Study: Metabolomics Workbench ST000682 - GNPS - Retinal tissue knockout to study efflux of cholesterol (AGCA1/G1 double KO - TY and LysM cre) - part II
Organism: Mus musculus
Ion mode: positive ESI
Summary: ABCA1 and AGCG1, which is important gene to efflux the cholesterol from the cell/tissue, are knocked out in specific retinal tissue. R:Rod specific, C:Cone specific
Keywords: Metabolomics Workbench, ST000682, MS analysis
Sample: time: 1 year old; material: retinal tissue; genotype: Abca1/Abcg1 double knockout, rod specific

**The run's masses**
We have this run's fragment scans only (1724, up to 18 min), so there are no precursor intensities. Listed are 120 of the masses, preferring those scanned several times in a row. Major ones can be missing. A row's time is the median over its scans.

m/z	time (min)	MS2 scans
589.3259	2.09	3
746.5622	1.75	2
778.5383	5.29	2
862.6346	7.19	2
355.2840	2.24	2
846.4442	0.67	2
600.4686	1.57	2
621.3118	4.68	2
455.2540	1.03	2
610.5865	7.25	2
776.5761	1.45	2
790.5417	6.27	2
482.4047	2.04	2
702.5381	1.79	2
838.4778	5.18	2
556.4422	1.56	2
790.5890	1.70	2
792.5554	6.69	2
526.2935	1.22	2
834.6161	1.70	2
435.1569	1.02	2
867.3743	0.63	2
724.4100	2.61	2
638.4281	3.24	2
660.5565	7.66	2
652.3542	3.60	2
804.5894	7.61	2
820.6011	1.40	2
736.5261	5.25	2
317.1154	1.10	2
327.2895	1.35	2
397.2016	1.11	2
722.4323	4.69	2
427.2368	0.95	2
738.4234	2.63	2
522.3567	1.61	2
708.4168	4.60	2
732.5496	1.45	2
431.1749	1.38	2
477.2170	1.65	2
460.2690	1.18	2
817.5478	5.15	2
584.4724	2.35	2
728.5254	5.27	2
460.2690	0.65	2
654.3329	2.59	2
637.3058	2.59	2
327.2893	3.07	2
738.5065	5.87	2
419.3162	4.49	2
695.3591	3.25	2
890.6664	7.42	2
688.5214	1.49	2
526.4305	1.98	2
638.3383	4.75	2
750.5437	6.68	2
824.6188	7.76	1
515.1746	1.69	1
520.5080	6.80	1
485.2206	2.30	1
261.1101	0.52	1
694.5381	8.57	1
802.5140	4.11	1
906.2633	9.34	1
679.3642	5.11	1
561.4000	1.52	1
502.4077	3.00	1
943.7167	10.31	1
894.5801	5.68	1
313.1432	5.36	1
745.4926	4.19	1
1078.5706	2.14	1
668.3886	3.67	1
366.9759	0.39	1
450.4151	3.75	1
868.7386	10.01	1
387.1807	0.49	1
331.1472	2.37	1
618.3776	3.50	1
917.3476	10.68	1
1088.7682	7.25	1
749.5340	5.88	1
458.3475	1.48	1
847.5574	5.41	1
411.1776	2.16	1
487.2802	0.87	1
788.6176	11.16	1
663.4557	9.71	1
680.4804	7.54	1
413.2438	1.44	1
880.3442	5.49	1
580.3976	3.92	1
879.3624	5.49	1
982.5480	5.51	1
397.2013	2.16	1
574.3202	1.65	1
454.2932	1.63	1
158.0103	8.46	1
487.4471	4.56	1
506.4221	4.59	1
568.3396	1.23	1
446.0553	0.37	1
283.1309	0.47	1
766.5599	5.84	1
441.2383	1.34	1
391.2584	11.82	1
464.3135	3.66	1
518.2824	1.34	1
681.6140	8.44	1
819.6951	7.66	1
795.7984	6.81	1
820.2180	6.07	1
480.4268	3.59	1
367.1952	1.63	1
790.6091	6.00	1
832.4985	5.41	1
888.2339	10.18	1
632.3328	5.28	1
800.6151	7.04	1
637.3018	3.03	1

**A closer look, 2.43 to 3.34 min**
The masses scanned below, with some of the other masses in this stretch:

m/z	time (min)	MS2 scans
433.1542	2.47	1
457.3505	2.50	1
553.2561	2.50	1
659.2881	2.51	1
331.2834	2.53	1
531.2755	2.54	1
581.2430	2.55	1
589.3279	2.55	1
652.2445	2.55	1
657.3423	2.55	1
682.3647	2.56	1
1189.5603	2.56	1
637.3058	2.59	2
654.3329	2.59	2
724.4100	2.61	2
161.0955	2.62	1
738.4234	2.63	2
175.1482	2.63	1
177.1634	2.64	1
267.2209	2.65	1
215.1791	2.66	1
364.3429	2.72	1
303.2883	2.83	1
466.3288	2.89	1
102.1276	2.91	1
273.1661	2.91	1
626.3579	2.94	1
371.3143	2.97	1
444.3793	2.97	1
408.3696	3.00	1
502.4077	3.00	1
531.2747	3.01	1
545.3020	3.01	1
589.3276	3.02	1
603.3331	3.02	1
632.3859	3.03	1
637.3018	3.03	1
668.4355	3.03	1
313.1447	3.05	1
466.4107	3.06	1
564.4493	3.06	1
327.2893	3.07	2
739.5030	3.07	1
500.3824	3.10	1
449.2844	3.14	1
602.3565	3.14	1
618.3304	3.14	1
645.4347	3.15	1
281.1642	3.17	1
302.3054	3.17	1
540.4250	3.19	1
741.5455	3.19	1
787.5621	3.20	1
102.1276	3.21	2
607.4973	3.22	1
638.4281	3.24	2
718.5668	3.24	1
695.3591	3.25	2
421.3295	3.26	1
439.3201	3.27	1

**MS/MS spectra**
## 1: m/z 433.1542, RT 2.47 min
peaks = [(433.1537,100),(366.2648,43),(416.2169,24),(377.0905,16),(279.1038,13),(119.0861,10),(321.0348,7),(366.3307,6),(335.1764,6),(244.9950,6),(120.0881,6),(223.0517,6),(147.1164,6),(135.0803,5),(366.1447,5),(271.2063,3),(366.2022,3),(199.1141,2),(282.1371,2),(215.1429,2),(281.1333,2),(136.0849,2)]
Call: Neutral losses: C4H8 to 377.0905, H3PO4 to 335.1764. Small ions: 147.1164 C11H15+, 119.0861 C9H11+.

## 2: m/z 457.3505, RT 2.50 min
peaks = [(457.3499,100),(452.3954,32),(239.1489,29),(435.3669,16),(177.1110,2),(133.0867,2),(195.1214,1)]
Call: Ion C24H50NaO6+, likely [M+Na]+ of C24H50O6; structure open.

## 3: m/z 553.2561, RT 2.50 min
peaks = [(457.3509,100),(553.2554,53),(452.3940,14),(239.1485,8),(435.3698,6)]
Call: Tentative composition C33H38NaO6+. This ion alone may not settle the call. Much of the strong signal is not assigned to this ion.

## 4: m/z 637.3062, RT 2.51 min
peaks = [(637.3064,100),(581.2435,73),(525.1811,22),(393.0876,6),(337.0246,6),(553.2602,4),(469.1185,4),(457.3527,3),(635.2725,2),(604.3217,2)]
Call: Tentative composition C33H51O8P2+. This ion alone may not settle the call.
Peak formulas, by exact mass: 393.0876: C15H23O8P2+ | 469.1185: C21H27O8P2+ | 525.1811: C25H35O8P2+ | 553.2602: C32H43O4P2+ | 581.2435: C29H43O8P2+ | 637.3064: C33H51O8P2+ precursor

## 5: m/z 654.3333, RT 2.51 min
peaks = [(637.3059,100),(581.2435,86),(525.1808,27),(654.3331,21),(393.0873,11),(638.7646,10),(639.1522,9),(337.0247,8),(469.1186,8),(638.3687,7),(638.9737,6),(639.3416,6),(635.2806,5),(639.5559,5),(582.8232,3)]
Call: Tentatively CC(C)(C)c1ccc(OP2(=O)OCC3(CO2)COP(=O)(Oc2ccc(C(C)(C)C)cc2C(C)(C)C)OC3)c(C(C)(C)C)c1 (C33H50O8P2, [M+NH4]+).
Peak formulas, by exact mass: 393.0873: C15H23O8P2+ | 469.1186: C21H27O8P2+ | 525.1808: C25H35O8P2+ | 581.2435: C29H43O8P2+ | 637.3059: C33H51O8P2+ | 654.3331: C33H54NO8P2+ precursor
Candidates for C33H50O8P2 [M+NH4]+, with the chance of each: CC(C)(C)c1ccc(OP2(=O)OCC3(CO2)COP(=O)(Oc2ccc(C(C)(C)C)cc2C(C)(C)C)OC3)c(C(C)(C)C)c1 62% | not listed 38%

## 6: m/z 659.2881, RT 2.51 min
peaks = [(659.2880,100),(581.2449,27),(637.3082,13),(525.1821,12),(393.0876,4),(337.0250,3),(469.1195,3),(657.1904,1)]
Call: Elutes with scan 5, and the two masses fit one molecule, C33H50O8P2, as [M+NH4]+ there and [M+Na]+ here. The ion is then C33H50NaO8P2+.
Peak formulas, by exact mass: 469.1195: C21H27O8P2+ | 525.1821: C25H35O8P2+ | 659.2880: C33H50NaO8P2+ precursor
Candidates for C33H50O8P2 [M+Na]+, with the chance of each: CC(C)(C)c1ccc(OP2(=O)OCC3(CO2)COP(=O)(Oc2ccc(C(C)(C)C)cc2C(C)(C)C)OC3)c(C(C)(C)C)c1 48% | not listed 52%

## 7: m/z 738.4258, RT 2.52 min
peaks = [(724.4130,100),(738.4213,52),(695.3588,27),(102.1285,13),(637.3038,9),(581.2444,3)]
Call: Small ions: 102.1285 C6H16N+. Tentative formulas, best first: C35H64NO15+ 0.11.

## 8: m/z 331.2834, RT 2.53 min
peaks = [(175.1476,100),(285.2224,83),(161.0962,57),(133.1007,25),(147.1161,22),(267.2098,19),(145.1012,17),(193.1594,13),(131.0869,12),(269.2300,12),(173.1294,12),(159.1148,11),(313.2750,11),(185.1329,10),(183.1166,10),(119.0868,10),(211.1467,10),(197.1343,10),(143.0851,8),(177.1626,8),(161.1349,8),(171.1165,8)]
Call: Not annotated.

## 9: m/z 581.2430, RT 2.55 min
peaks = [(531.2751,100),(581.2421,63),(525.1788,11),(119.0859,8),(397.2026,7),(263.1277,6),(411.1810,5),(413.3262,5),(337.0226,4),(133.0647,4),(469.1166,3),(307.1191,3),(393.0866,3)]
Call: Neutral losses: C4H8 to 525.1788. Small ions: 119.0859 C9H11+.

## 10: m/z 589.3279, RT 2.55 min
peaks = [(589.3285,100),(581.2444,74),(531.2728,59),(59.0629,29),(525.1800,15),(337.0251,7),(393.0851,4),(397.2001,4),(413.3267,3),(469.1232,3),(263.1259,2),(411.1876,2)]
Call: Tentative composition C35H45N2O6+. This ion alone may not settle the call.

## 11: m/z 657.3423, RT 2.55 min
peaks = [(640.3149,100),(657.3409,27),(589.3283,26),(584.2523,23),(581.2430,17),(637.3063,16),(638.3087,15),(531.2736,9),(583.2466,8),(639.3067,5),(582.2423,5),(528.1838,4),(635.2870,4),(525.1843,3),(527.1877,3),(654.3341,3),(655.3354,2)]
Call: Neutral losses: NH3 to 640.3149. Tentative formulas, best first: C41H45N4O4+ 0.32; C35H49N2O10+ 0.17.

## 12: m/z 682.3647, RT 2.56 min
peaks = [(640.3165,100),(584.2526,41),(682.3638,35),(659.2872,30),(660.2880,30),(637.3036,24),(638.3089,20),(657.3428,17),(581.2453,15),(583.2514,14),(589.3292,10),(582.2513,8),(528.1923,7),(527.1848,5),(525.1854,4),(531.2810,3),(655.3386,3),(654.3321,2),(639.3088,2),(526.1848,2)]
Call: Neutral losses: C3H6 to 640.3165, C2H7N to 637.3036.

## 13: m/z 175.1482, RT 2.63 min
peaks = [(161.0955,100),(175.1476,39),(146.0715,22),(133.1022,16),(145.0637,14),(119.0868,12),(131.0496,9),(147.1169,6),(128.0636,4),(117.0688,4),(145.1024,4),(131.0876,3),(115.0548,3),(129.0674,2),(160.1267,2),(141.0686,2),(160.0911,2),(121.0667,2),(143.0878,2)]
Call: Tentative composition C13H19+. A better scan would help confirm this. Much of the strong signal is not assigned to this ion.

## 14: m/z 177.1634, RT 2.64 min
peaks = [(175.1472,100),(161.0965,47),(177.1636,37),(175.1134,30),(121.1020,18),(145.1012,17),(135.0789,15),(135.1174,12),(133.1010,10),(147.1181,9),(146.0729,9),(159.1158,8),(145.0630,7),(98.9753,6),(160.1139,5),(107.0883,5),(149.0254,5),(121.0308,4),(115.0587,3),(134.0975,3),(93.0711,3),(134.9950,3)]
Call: Tentative composition C13H21+.

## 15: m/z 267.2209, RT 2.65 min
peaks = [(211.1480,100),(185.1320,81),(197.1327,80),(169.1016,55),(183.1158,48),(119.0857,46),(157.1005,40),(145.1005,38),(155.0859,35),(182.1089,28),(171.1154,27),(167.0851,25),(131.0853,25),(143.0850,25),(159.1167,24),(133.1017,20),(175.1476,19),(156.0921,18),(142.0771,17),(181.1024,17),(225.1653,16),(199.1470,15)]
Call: No annotation.

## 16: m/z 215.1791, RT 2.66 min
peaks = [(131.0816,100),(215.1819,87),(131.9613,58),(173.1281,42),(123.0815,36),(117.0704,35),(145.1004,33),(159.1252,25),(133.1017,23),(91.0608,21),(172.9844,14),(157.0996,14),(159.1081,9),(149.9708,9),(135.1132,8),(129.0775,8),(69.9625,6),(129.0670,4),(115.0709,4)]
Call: Small ions: 133.1017 C10H13+, 117.0704 C9H9+.

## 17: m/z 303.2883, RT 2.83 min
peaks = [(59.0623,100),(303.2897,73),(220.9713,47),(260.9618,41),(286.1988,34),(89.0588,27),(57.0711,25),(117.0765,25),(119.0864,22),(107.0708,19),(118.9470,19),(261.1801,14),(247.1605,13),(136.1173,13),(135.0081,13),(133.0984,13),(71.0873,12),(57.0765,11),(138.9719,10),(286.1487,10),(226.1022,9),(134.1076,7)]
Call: Small ions: 107.0708 C4H11O3+, 89.0588 C4H9O2+.

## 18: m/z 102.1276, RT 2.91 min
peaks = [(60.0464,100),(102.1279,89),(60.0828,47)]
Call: Tentative composition C6H16N+. Much of the strong signal is not assigned to this ion.

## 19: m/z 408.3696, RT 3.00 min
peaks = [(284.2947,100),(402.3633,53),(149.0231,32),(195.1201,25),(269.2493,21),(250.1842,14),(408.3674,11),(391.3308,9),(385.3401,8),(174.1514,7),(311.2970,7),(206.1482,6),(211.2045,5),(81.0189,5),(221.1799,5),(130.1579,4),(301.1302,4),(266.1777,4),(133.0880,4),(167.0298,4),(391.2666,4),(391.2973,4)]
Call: Tentative composition C22H50NO5+. The call may need more than this one scan.

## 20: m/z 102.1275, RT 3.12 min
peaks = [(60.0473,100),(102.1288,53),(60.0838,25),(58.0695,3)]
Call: Tentative composition C6H16N+. Much of the strong signal is not assigned to this ion.

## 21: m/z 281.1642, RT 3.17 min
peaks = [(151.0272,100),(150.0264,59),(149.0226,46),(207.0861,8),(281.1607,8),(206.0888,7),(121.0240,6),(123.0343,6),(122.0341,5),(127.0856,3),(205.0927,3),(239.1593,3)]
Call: Tentative composition C16H23O4+. The selected precursor is its M+2 isotope peak.

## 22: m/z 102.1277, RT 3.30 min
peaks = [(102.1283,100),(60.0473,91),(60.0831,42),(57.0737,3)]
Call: Tentative composition C6H16N+.

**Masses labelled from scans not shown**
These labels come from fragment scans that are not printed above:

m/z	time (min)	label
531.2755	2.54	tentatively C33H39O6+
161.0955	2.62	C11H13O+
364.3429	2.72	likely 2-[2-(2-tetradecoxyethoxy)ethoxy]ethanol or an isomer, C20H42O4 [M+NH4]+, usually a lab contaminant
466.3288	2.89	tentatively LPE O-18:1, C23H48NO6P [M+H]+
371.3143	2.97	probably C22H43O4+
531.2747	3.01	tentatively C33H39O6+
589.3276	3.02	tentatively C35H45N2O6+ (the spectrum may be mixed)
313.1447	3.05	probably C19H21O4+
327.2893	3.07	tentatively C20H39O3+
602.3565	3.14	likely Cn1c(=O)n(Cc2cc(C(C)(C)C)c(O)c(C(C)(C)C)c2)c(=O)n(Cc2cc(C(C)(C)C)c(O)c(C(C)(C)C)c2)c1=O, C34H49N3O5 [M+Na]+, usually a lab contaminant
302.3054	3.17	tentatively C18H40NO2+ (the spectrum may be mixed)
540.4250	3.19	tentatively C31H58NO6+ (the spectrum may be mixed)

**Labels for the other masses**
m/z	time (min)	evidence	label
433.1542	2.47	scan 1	unlabelled
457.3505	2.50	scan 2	probably C24H50O6 [M+Na]+
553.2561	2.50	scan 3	tentatively C33H38NaO6+ (the spectrum may be mixed)
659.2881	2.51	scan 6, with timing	probably [M+Na]+ of the molecule that gives 654.3329 (C33H50O8P2), usually a lab contaminant
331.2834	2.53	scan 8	unlabelled
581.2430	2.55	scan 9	unlabelled
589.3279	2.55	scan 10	tentatively C35H45N2O6+
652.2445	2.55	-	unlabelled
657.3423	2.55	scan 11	unlabelled
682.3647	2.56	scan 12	unlabelled
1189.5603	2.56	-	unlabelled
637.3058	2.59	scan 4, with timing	probably [M+H]+ of the molecule that gives 654.3329 (C33H50O8P2), usually a lab contaminant
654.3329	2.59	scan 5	tentatively CC(C)(C)c1ccc(OP2(=O)OCC3(CO2)COP(=O)(Oc2ccc(C(C)(C)C)cc2C(C)(C)C)OC3)c(C(C)(C)C)c1, C33H50O8P2 [M+NH4]+, usually a lab contaminant
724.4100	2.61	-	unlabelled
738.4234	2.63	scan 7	unlabelled
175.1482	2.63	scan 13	tentatively C13H19+ (the spectrum may be mixed)
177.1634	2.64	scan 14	tentatively C13H21+
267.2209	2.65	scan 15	unlabelled
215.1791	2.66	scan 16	unlabelled
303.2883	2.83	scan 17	unlabelled
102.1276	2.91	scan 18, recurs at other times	tentatively C6H16N+ (the spectrum may be mixed) (perhaps background, or a peak's tail)
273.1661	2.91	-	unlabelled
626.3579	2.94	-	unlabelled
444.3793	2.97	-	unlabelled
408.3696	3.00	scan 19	tentatively C22H50NO5+, in a PEG-type series, so probably a contaminant
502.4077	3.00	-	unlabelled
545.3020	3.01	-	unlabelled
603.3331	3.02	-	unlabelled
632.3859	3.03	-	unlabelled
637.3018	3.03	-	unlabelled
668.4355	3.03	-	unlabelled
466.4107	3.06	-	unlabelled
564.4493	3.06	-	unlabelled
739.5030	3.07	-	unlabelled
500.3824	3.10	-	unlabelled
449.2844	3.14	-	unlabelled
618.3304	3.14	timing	probably [M+K]+ of the molecule that gives 602.3565 (C34H49N3O5), usually a lab contaminant
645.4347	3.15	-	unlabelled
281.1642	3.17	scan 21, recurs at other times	perhaps an isotope peak of C16H23O4+ (perhaps background, or a peak's tail)
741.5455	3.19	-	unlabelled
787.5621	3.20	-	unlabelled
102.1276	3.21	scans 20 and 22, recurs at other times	tentatively C6H16N+ (the spectrum may be mixed) (perhaps background, or a peak's tail)
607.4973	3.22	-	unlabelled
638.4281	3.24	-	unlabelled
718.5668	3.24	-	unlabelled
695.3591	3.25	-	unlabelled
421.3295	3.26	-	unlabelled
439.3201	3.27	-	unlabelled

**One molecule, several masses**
- At 2.59 min, 3 masses probably come from one molecule, tentatively CC(C)(C)c1ccc(OP2(=O)OCC3(CO2)COP(=O)(Oc2ccc(C(C)(C)C)cc2C(C)(C)C)OC3)c(C(C)(C)C)c1 (C33H50O8P2), usually a lab contaminant: 654.3329 [M+NH4]+, 637.3058 [M+H]+ and 659.2881 [M+Na]+.
- At 3.14 min, 2 masses probably come from one molecule, likely Cn1c(=O)n(Cc2cc(C(C)(C)C)c(O)c(C(C)(C)C)c2)c(=O)n(Cc2cc(C(C)(C)C)c(O)c(C(C)(C)C)c2)c1=O (C34H49N3O5), usually a lab contaminant: 602.3565 [M+Na]+ and 618.3304 [M+K]+.